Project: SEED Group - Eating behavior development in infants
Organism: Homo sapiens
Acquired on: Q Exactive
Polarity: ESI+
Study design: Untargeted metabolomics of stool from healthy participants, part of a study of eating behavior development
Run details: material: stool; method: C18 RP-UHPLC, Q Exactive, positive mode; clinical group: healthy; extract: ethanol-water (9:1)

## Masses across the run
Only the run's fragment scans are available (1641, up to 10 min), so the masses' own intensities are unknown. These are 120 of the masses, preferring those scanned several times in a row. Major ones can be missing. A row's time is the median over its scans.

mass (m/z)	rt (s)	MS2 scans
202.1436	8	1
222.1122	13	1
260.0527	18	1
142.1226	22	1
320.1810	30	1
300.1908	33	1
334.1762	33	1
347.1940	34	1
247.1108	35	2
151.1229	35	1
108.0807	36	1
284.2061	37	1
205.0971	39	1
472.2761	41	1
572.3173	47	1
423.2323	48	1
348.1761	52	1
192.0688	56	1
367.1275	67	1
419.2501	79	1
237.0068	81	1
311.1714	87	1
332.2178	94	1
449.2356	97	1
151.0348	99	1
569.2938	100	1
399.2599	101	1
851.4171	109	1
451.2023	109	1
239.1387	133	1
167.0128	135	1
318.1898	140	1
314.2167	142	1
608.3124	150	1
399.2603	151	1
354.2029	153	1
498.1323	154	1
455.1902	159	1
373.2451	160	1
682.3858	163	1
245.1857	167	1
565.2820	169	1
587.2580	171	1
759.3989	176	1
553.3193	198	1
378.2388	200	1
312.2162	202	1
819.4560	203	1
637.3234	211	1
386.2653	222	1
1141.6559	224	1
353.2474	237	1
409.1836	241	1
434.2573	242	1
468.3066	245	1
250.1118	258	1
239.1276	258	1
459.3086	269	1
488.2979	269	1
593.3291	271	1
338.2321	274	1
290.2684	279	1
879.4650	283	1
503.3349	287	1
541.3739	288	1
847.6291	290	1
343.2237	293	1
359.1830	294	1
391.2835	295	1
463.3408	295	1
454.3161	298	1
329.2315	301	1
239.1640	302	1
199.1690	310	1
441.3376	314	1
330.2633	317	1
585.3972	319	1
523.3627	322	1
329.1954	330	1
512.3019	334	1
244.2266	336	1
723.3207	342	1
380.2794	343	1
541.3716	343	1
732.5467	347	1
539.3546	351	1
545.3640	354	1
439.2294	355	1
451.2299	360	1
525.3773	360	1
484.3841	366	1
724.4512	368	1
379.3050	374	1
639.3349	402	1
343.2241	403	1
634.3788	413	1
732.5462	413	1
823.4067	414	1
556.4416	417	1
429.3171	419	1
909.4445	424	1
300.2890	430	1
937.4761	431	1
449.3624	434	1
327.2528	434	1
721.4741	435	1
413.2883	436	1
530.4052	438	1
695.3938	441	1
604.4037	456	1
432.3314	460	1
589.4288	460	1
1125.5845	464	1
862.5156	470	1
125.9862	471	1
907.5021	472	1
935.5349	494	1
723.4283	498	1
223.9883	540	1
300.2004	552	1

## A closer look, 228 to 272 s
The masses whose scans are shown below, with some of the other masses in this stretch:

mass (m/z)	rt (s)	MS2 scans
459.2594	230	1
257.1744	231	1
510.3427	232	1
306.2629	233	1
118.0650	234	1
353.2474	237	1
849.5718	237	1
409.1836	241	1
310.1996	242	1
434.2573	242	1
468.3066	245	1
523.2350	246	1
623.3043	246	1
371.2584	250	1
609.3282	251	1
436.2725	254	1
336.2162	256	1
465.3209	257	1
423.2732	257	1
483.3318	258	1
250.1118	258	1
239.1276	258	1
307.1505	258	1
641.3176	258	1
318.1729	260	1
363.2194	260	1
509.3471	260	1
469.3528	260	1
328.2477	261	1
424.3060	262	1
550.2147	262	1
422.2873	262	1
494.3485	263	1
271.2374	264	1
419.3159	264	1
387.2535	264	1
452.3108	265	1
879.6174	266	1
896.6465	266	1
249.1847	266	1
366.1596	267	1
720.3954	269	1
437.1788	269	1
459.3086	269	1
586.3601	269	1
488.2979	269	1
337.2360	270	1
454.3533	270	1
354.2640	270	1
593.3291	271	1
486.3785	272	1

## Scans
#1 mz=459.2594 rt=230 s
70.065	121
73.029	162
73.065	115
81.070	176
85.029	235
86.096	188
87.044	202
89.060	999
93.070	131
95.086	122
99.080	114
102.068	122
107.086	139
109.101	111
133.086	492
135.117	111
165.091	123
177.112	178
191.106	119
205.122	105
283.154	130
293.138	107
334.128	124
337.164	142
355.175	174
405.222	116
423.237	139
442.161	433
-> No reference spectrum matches. Formula: undetermined. Mass differences fit 2 H2O to 423.237. Small ions: 135.117 C10H15+, 133.086 C6H13O3+, 109.101 C8H13+, 107.086 C8H11+, 99.080 C6H11O+, 95.086 C7H11+, 93.070 C7H9+, 89.060 C4H9O2+, 87.044 C4H7O2+, 86.096 C5H12N+, 85.029 C4H5O2+, 81.070 C6H9+, 73.065 C4H9O+, 73.029 C3H5O2+, 70.065 C4H8N+. Possible markers: 133.086 (polyethylene glycol unit), 89.060 (polyethylene glycol unit), 86.096 (leucine or isoleucine immonium).

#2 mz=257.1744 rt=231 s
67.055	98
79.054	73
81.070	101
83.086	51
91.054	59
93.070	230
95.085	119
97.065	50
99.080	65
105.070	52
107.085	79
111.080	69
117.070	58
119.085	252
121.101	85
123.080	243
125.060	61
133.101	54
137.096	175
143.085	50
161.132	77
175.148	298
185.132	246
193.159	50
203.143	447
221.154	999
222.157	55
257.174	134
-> Tentatively the lipid FA 14:2;O2 (C14H24O4, [M+H]+). (p = 0.64).
Annotated peaks:
  67.055 C5H7+
  79.054 C6H7+
  81.070 C6H9+
  83.086 C6H11+
  91.054 C7H7+
  93.070 C7H9+
  95.085 C7H11+
  97.065 C6H9O+
  99.080 C6H11O+
  105.070 C8H9+
  107.085 C8H11+
  111.080 C7H11O+
  117.070 C9H9+
  119.085 C9H11+
  121.101 C9H13+
  123.080 C8H11O+
  125.060 C7H9O2+
  133.101 C10H13+
  137.096 C9H13O+
  143.085 C11H11+
  161.132 C12H17+
  175.148 C13H19+
  185.132 C14H17+
  193.159 C13H21O+ (loss of CH2O2 + H2O)
  203.143 C14H19O+ (loss of 3 H2O)
  221.154 C14H21O2+ (loss of 2 H2O)
  257.174 precursor

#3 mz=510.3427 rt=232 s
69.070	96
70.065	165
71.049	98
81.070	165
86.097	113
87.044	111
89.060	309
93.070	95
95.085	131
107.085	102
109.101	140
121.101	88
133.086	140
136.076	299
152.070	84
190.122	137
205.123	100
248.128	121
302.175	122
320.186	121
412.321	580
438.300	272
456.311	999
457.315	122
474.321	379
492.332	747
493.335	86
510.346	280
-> Composition C28H48NO7+; not identified further. (p = 0.99).
Annotated peaks:
  69.070 C5H9+
  70.065 C4H8N+
  71.049 C4H7O+
  81.070 C6H9+
  86.097 C5H12N+
  87.044 C4H7O2+
  93.070 C7H9+
  95.085 C7H11+
  107.085 C8H11+
  109.101 C8H13+
  121.101 C9H13+
  136.076 C8H10NO+
  152.070 C8H10NO2+
  190.122 C12H16NO+
  205.123 C13H17O2+
  248.128 C14H18NO3+
  320.186 C18H26NO4+
  412.321 C27H42NO2+
  438.300 C28H40NO3+
  456.311 C28H42NO4+ (loss of 3 H2O)
  474.321 C28H44NO5+ (loss of 2 H2O)
  492.332 C28H46NO6+ (loss of H2O)
  510.346 precursor

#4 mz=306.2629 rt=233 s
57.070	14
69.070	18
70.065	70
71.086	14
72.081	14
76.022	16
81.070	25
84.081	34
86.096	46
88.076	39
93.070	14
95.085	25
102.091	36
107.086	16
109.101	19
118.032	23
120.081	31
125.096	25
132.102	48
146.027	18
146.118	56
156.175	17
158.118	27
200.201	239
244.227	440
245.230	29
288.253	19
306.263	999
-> Tentatively 2-[2-[2-(2-hydroxyethoxy)ethyl-octylamino]ethoxy]ethanol, CCCCCCCCN(CCOCCO)CCOCCO (C16H35NO4, [M+H]+). (p = 0.56).
Annotated peaks:
  70.065 C4H8N+
  81.070 C6H9+
  84.081 C5H10N+
  86.096 C5H12N+
  88.076 C4H10NO+
  95.085 C7H11+
  102.091 C5H12NO+
  109.101 C8H13+
  120.081 C8H10N+
  125.096 C8H13O+
  132.102 C6H14NO2+
  146.118 C7H16NO2+
  158.118 C8H16NO2+
  200.201 C12H26NO+
  244.227 C14H30NO2+ (loss of C2H6O2)
  288.253 C16H34NO3+ (loss of H2O)
  306.263 precursor
Possible structures for C16H35NO4 [M+H]+ (probability):
  2-[2-[2-(2-hydroxyethoxy)ethyl-octylamino]ethoxy]ethanol, CCCCCCCCN(CCOCCO)CCOCCO, p=56%
  none of these, p=44%

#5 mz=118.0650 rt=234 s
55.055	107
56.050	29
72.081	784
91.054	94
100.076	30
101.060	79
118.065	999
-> Composition C8H8N+; not identified further.

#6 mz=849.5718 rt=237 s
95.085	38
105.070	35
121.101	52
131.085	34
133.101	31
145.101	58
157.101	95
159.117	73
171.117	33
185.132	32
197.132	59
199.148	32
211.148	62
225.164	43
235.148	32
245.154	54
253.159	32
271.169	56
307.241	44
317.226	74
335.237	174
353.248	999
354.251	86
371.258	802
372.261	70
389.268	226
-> Composition C48H81O12+; not identified further. (p = 1.00). Class: Steroids and steroid derivatives.
Annotated peaks:
  121.101 C9H13+
  145.101 C11H13+
  157.101 C12H13+
  159.117 C12H15+
  197.132 C15H17+
  211.148 C16H19+
  225.164 C17H21+
  245.154 C16H21O2+
  271.169 C18H23O2+
  307.241 C23H31+
  317.226 C24H29+
  335.237 C24H31O+
  353.248 C24H33O2+
  371.258 C24H35O3+
  389.268 C24H37O4+

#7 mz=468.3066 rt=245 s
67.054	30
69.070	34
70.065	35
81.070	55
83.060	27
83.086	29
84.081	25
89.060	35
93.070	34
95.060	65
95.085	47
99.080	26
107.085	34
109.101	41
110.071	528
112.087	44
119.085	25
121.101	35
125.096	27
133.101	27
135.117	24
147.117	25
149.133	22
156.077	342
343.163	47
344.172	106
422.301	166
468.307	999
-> Ion C24H42N3O6+, likely [M+H]+ of C24H41N3O6; structure open. (p = 0.91).
Annotated peaks:
  67.054 C5H7+
  69.070 C5H9+
  70.065 C4H8N+
  81.070 C6H9+
  83.060 C4H7N2+
  83.086 C6H11+
  84.081 C5H10N+
  93.070 C7H9+
  95.060 C5H7N2+
  95.085 C7H11+
  99.080 C6H11O+
  107.085 C8H11+
  109.101 C8H13+
  110.071 C5H8N3+
  112.087 C5H10N3+
  119.085 C9H11+
  121.101 C9H13+
  125.096 C8H13O+
  133.101 C10H13+
  135.117 C10H15+
  147.117 C11H15+
  149.133 C11H17+
  156.077 C6H10N3O2+
  422.301 C23H40N3O4+ (loss of CH2O2)
  468.307 precursor

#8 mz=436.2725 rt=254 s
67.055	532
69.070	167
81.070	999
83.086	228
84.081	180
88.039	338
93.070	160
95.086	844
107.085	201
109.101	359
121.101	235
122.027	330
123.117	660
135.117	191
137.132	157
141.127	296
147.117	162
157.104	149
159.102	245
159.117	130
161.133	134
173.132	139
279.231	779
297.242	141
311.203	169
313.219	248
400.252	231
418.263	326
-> Ion C21H42NO6S+, likely [M+H]+ of C21H41NO6S; structure open. (p = 0.92). Class: Fatty Acyls.
Annotated peaks:
  67.055 C5H7+
  69.070 C5H9+
  81.070 C6H9+
  83.086 C6H11+
  84.081 C5H10N+
  88.039 C3H6NO2+
  93.070 C7H9+
  95.086 C7H11+
  107.085 C8H11+
  109.101 C8H13+
  121.101 C9H13+
  122.027 C3H8NO2S+
  123.117 C9H15+
  135.117 C10H15+
  137.132 C10H17+
  141.127 C9H17O+
  147.117 C11H15+
  157.104 C9H17S+
  159.102 C8H15O3+
  159.117 C12H15+
  161.133 C12H17+
  173.132 C13H17+
  279.231 C18H31O2+
  297.242 C18H33O3+
  311.203 C18H31O2S+
  313.219 C18H33O2S+
  400.252 C21H38NO4S+ (loss of 2 H2O)
  418.263 C21H40NO5S+ (loss of H2O)

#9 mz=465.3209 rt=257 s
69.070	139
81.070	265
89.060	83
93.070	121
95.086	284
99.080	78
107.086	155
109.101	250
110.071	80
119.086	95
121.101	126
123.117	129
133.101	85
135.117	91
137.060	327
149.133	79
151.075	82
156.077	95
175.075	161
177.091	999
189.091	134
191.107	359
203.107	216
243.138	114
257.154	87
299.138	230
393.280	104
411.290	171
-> Best ion formula, uncertain: C27H45O6+. (p = 0.86).
Annotated peaks:
  69.070 C5H9+
  81.070 C6H9+
  93.070 C7H9+
  95.086 C7H11+
  99.080 C6H11O+
  107.086 C8H11+
  109.101 C8H13+
  119.086 C9H11+
  121.101 C9H13+
  123.117 C9H15+
  133.101 C10H13+
  135.117 C10H15+
  137.060 C8H9O2+
  149.133 C11H17+
  151.075 C9H11O2+
  175.075 C11H11O2+
  177.091 C11H13O2+
  189.091 C12H13O2+
  191.107 C12H15O2+
  203.107 C13H15O2+
  243.138 C16H19O2+
  393.280 C27H37O2+
  411.290 C27H39O3+ (loss of 3 H2O)

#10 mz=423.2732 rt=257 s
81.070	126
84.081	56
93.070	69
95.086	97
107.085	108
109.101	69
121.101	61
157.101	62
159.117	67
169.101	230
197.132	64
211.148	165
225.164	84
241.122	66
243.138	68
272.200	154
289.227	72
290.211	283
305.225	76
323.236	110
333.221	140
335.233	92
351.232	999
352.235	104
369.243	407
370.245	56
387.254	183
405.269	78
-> Ion C24H39O6+, likely [M+H]+ of C24H38O6; structure open. (p = 0.91). Class: Steroids and steroid derivatives.
Annotated peaks:
  81.070 C6H9+
  93.070 C7H9+
  95.086 C7H11+
  107.085 C8H11+
  109.101 C8H13+
  121.101 C9H13+
  157.101 C12H13+
  159.117 C12H15+
  169.101 C13H13+
  197.132 C15H17+
  211.148 C16H19+
  225.164 C17H21+
  305.225 C23H29+
  323.236 C23H31O+
  333.221 C24H29O+
  351.232 C24H31O2+
  369.243 C24H33O3+ (loss of 3 H2O)
  387.254 C24H35O4+ (loss of 2 H2O)
Possible structures for C24H38O6 [M+H]+ (probability):
  CC(CCC(=O)O)C1CCC2C3C(O)CC4CC(O)CCC4(C)C3C(=O)C(O)C12C, p=15%
  CC(CCC(=O)O)C1CCC2C3C(=O)C(O)C4CC(O)CCC4(C)C3CC(O)C12C, p=6%
  none of these, p=79%

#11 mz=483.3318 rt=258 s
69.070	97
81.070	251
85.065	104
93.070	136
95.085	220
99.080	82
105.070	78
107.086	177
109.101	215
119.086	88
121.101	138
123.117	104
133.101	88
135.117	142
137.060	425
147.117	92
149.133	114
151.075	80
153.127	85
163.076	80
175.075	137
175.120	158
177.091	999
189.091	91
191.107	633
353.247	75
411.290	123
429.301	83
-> Best ion formula, uncertain: C27H47O7+. This ion alone may not settle the call. (p = 0.63).
Annotated peaks:
  69.070 C5H9+
  81.070 C6H9+
  85.065 C5H9O+
  93.070 C7H9+
  95.085 C7H11+
  99.080 C6H11O+
  105.070 C8H9+
  107.086 C8H11+
  109.101 C8H13+
  119.086 C9H11+
  121.101 C9H13+
  123.117 C9H15+
  133.101 C10H13+
  135.117 C10H15+
  137.060 C8H9O2+
  147.117 C11H15+
  149.133 C11H17+
  151.075 C9H11O2+
  153.127 C10H17O+
  163.076 C10H11O2+
  175.075 C11H11O2+
  177.091 C11H13O2+
  189.091 C12H13O2+
  191.107 C12H15O2+
  353.247 C24H33O2+
  411.290 C27H39O3+
  429.301 C27H41O4+ (loss of 3 H2O)

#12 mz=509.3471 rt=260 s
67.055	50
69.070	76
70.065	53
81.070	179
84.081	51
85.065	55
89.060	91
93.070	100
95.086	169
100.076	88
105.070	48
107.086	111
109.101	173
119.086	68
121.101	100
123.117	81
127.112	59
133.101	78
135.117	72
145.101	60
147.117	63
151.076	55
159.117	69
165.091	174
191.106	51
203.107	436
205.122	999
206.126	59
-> Ion C29H49O7+, likely [M+H]+ of C29H48O7; structure open. (p = 0.94). Class: Prenol lipids.
Annotated peaks:
  67.055 C5H7+
  69.070 C5H9+
  81.070 C6H9+
  85.065 C5H9O+
  93.070 C7H9+
  95.086 C7H11+
  105.070 C8H9+
  107.086 C8H11+
  109.101 C8H13+
  119.086 C9H11+
  121.101 C9H13+
  123.117 C9H15+
  127.112 C8H15O+
  133.101 C10H13+
  135.117 C10H15+
  145.101 C11H13+
  147.117 C11H15+
  151.076 C9H11O2+
  159.117 C12H15+
  165.091 C10H13O2+
  191.106 C12H15O2+
  203.107 C13H15O2+
  205.122 C13H17O2+

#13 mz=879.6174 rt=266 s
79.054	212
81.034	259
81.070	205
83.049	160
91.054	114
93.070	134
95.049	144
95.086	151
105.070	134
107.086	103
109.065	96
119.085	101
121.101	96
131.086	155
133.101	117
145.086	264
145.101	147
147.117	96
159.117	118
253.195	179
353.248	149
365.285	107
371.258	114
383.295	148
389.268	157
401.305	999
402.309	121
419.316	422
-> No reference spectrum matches. Formula: undetermined. Small ions: 159.117 C12H15+, 147.117 C11H15+, 145.101 C11H13+, 145.086 C7H13O3+, 133.101 C10H13+, 131.086 C10H11+, 121.101 C9H13+, 119.085 C9H11+, 109.065 C7H9O+, 107.086 C8H11+, 105.070 C8H9+, 95.086 C7H11+, 95.049 C6H7O+, 93.070 C7H9+, 91.054 C7H7+, 83.049 C5H7O+, 81.070 C6H9+, 81.034 C5H5O+, 79.054 C6H7+.

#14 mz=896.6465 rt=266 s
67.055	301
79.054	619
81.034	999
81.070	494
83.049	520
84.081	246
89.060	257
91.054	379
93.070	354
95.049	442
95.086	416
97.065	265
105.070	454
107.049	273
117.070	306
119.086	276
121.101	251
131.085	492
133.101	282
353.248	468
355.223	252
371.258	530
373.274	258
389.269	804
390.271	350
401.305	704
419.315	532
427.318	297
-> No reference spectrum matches. Formula: undetermined. Small ions: 133.101 C10H13+, 131.085 C10H11+, 121.101 C9H13+, 119.086 C9H11+, 117.070 C9H9+, 107.049 C7H7O+, 105.070 C8H9+, 97.065 C6H9O+, 95.086 C7H11+, 95.049 C6H7O+, 93.070 C7H9+, 91.054 C7H7+, 89.060 C4H9O2+, 84.081 C5H10N+, 83.049 C5H7O+, 81.070 C6H9+, 81.034 C5H5O+, 79.054 C6H7+, 67.055 C5H7+. Possible markers: 91.054 (benzyl or tropylium), 89.060 (polyethylene glycol unit), 84.081 (lysine or pipecolate immonium).

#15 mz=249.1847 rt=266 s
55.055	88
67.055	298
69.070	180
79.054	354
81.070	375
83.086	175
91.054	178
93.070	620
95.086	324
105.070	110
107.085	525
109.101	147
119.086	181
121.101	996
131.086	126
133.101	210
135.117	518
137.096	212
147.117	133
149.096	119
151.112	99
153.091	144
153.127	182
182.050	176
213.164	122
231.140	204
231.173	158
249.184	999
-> Composition C16H25O2+; not identified further. (p = 1.00).
Annotated peaks:
  55.055 C4H7+
  67.055 C5H7+
  69.070 C5H9+
  79.054 C6H7+
  81.070 C6H9+
  83.086 C6H11+
  91.054 C7H7+
  93.070 C7H9+
  95.086 C7H11+
  105.070 C8H9+
  107.085 C8H11+
  109.101 C8H13+
  119.086 C9H11+
  121.101 C9H13+
  131.086 C10H11+
  133.101 C10H13+
  135.117 C10H15+
  137.096 C9H13O+
  147.117 C11H15+
  149.096 C10H13O+
  151.112 C10H15O+ (loss of C6H10O)
  153.091 C9H13O2+ (loss of C7H12)
  153.127 C10H17O+ (loss of C6H8O)
  213.164 C16H21+ (loss of 2 H2O)
  231.173 C16H23O+ (loss of H2O)
  249.184 precursor

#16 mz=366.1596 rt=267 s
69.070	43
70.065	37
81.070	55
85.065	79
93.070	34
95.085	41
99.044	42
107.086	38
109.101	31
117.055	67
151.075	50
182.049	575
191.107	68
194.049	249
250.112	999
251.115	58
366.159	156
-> Ion C16H24N5O3S+, likely [M+H]+ of C16H23N5O3S; structure open. (p = 0.91).
Annotated peaks:
  69.070 C5H9+
  81.070 C6H9+
  85.065 C5H9O+
  95.085 C7H11+
  99.044 C5H7O2+
  117.055 C5H9O3+
  151.075 C9H11O2+
  182.049 C6H8N5S+
  191.107 C12H15O2+
  194.049 C7H8N5S+
  250.112 C11H16N5S+
  366.159 precursor
Possible structures for C16H23N5O3S [M+H]+ (probability):
  CSc1nc(NCC=C(C)C)c2ncn(C3CC(O)C(CO)O3)c2n1 (in silico), p=19%
  none of these, p=81%

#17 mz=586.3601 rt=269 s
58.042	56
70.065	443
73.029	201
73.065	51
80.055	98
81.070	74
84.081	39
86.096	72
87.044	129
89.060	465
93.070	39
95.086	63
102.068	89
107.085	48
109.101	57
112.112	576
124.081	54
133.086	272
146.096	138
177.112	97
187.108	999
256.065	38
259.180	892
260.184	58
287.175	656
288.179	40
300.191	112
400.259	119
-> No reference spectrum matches. Formula: undetermined. Small ions: 146.096 C10H12N+, 133.086 C6H13O3+, 112.112 C7H14N+, 109.101 C8H13+, 95.086 C7H11+, 89.060 C4H9O2+, 87.044 C4H7O2+, 86.096 C5H12N+, 81.070 C6H9+, 73.065 C4H9O+, 73.029 C3H5O2+, 70.065 C4H8N+. Possible markers: 133.086 (polyethylene glycol unit), 89.060 (polyethylene glycol unit), 70.065 (proline immonium).

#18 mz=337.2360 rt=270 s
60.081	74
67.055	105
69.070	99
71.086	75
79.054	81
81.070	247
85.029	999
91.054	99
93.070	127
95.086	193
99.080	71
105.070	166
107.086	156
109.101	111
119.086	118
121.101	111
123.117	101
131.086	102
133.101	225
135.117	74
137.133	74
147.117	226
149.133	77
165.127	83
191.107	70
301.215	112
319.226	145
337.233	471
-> Composition C20H33O4+; not identified further. (p = 1.00).
Annotated peaks:
  67.055 C5H7+
  69.070 C5H9+
  71.086 C5H11+
  79.054 C6H7+
  81.070 C6H9+
  85.029 C4H5O2+
  91.054 C7H7+
  93.070 C7H9+
  95.086 C7H11+
  99.080 C6H11O+
  105.070 C8H9+
  107.086 C8H11+
  109.101 C8H13+
  119.086 C9H11+
  121.101 C9H13+
  123.117 C9H15+
  131.086 C10H11+
  133.101 C10H13+
  135.117 C10H15+
  137.133 C10H17+
  147.117 C11H15+
  149.133 C11H17+
  165.127 C11H17O+
  191.107 C12H15O2+
  301.215 C20H29O2+ (loss of 2 H2O)
  319.226 C20H31O3+ (loss of H2O)
  337.233 precursor
Possible structures for C20H34O5 [M+H-H2O]+ (probability):
  alprostadil, CCCCCC(O)C=CC1C(O)CC(=O)C1CCCCCCC(=O)O, p=22%
  6-beta-Prostaglandin I1, CCCCCC(O)C=CC1C(O)CC2OC(CCCCC(=O)O)CC21, p=4%
  none of these, p=74%

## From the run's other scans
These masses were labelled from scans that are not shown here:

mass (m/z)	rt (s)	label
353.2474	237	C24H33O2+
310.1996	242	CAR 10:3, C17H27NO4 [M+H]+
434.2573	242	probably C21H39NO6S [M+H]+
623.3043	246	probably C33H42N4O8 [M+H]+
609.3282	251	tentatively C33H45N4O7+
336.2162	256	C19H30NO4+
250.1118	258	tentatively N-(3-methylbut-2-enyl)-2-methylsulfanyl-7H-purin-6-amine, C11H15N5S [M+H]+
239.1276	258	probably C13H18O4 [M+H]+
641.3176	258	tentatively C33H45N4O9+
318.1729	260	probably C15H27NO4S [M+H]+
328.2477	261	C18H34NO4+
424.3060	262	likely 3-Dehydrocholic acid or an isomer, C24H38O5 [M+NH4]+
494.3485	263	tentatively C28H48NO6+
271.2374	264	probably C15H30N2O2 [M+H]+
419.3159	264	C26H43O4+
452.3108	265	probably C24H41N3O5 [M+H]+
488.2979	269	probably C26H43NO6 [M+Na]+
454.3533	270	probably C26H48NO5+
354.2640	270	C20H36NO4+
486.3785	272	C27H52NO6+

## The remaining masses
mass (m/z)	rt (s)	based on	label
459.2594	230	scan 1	no label
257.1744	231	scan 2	tentatively FA 14:2;O2, C14H24O4 [M+H]+
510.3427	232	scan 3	C28H48NO7+
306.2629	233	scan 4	tentatively 2-[2-[2-(2-hydroxyethoxy)ethyl-octylamino]ethoxy]ethanol, C16H35NO4 [M+H]+, usually a lab contaminant
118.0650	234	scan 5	probably C8H8N+
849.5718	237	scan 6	C48H81O12+
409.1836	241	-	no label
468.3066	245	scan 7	probably C24H41N3O6 [M+H]+
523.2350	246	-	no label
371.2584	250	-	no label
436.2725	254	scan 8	probably C21H41NO6S [M+H]+
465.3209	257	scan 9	tentatively C27H45O6+
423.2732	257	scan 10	probably C24H38O6 [M+H]+
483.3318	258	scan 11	tentatively C27H47O7+
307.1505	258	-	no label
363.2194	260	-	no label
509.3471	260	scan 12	probably C29H48O7 [M+H]+
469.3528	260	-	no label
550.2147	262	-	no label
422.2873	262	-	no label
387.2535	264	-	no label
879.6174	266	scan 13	no label
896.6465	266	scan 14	no label
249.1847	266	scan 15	C16H25O2+
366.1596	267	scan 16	probably C16H23N5O3S [M+H]+
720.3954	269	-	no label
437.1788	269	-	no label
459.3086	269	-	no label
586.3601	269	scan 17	no label
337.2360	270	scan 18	C20H33O4+
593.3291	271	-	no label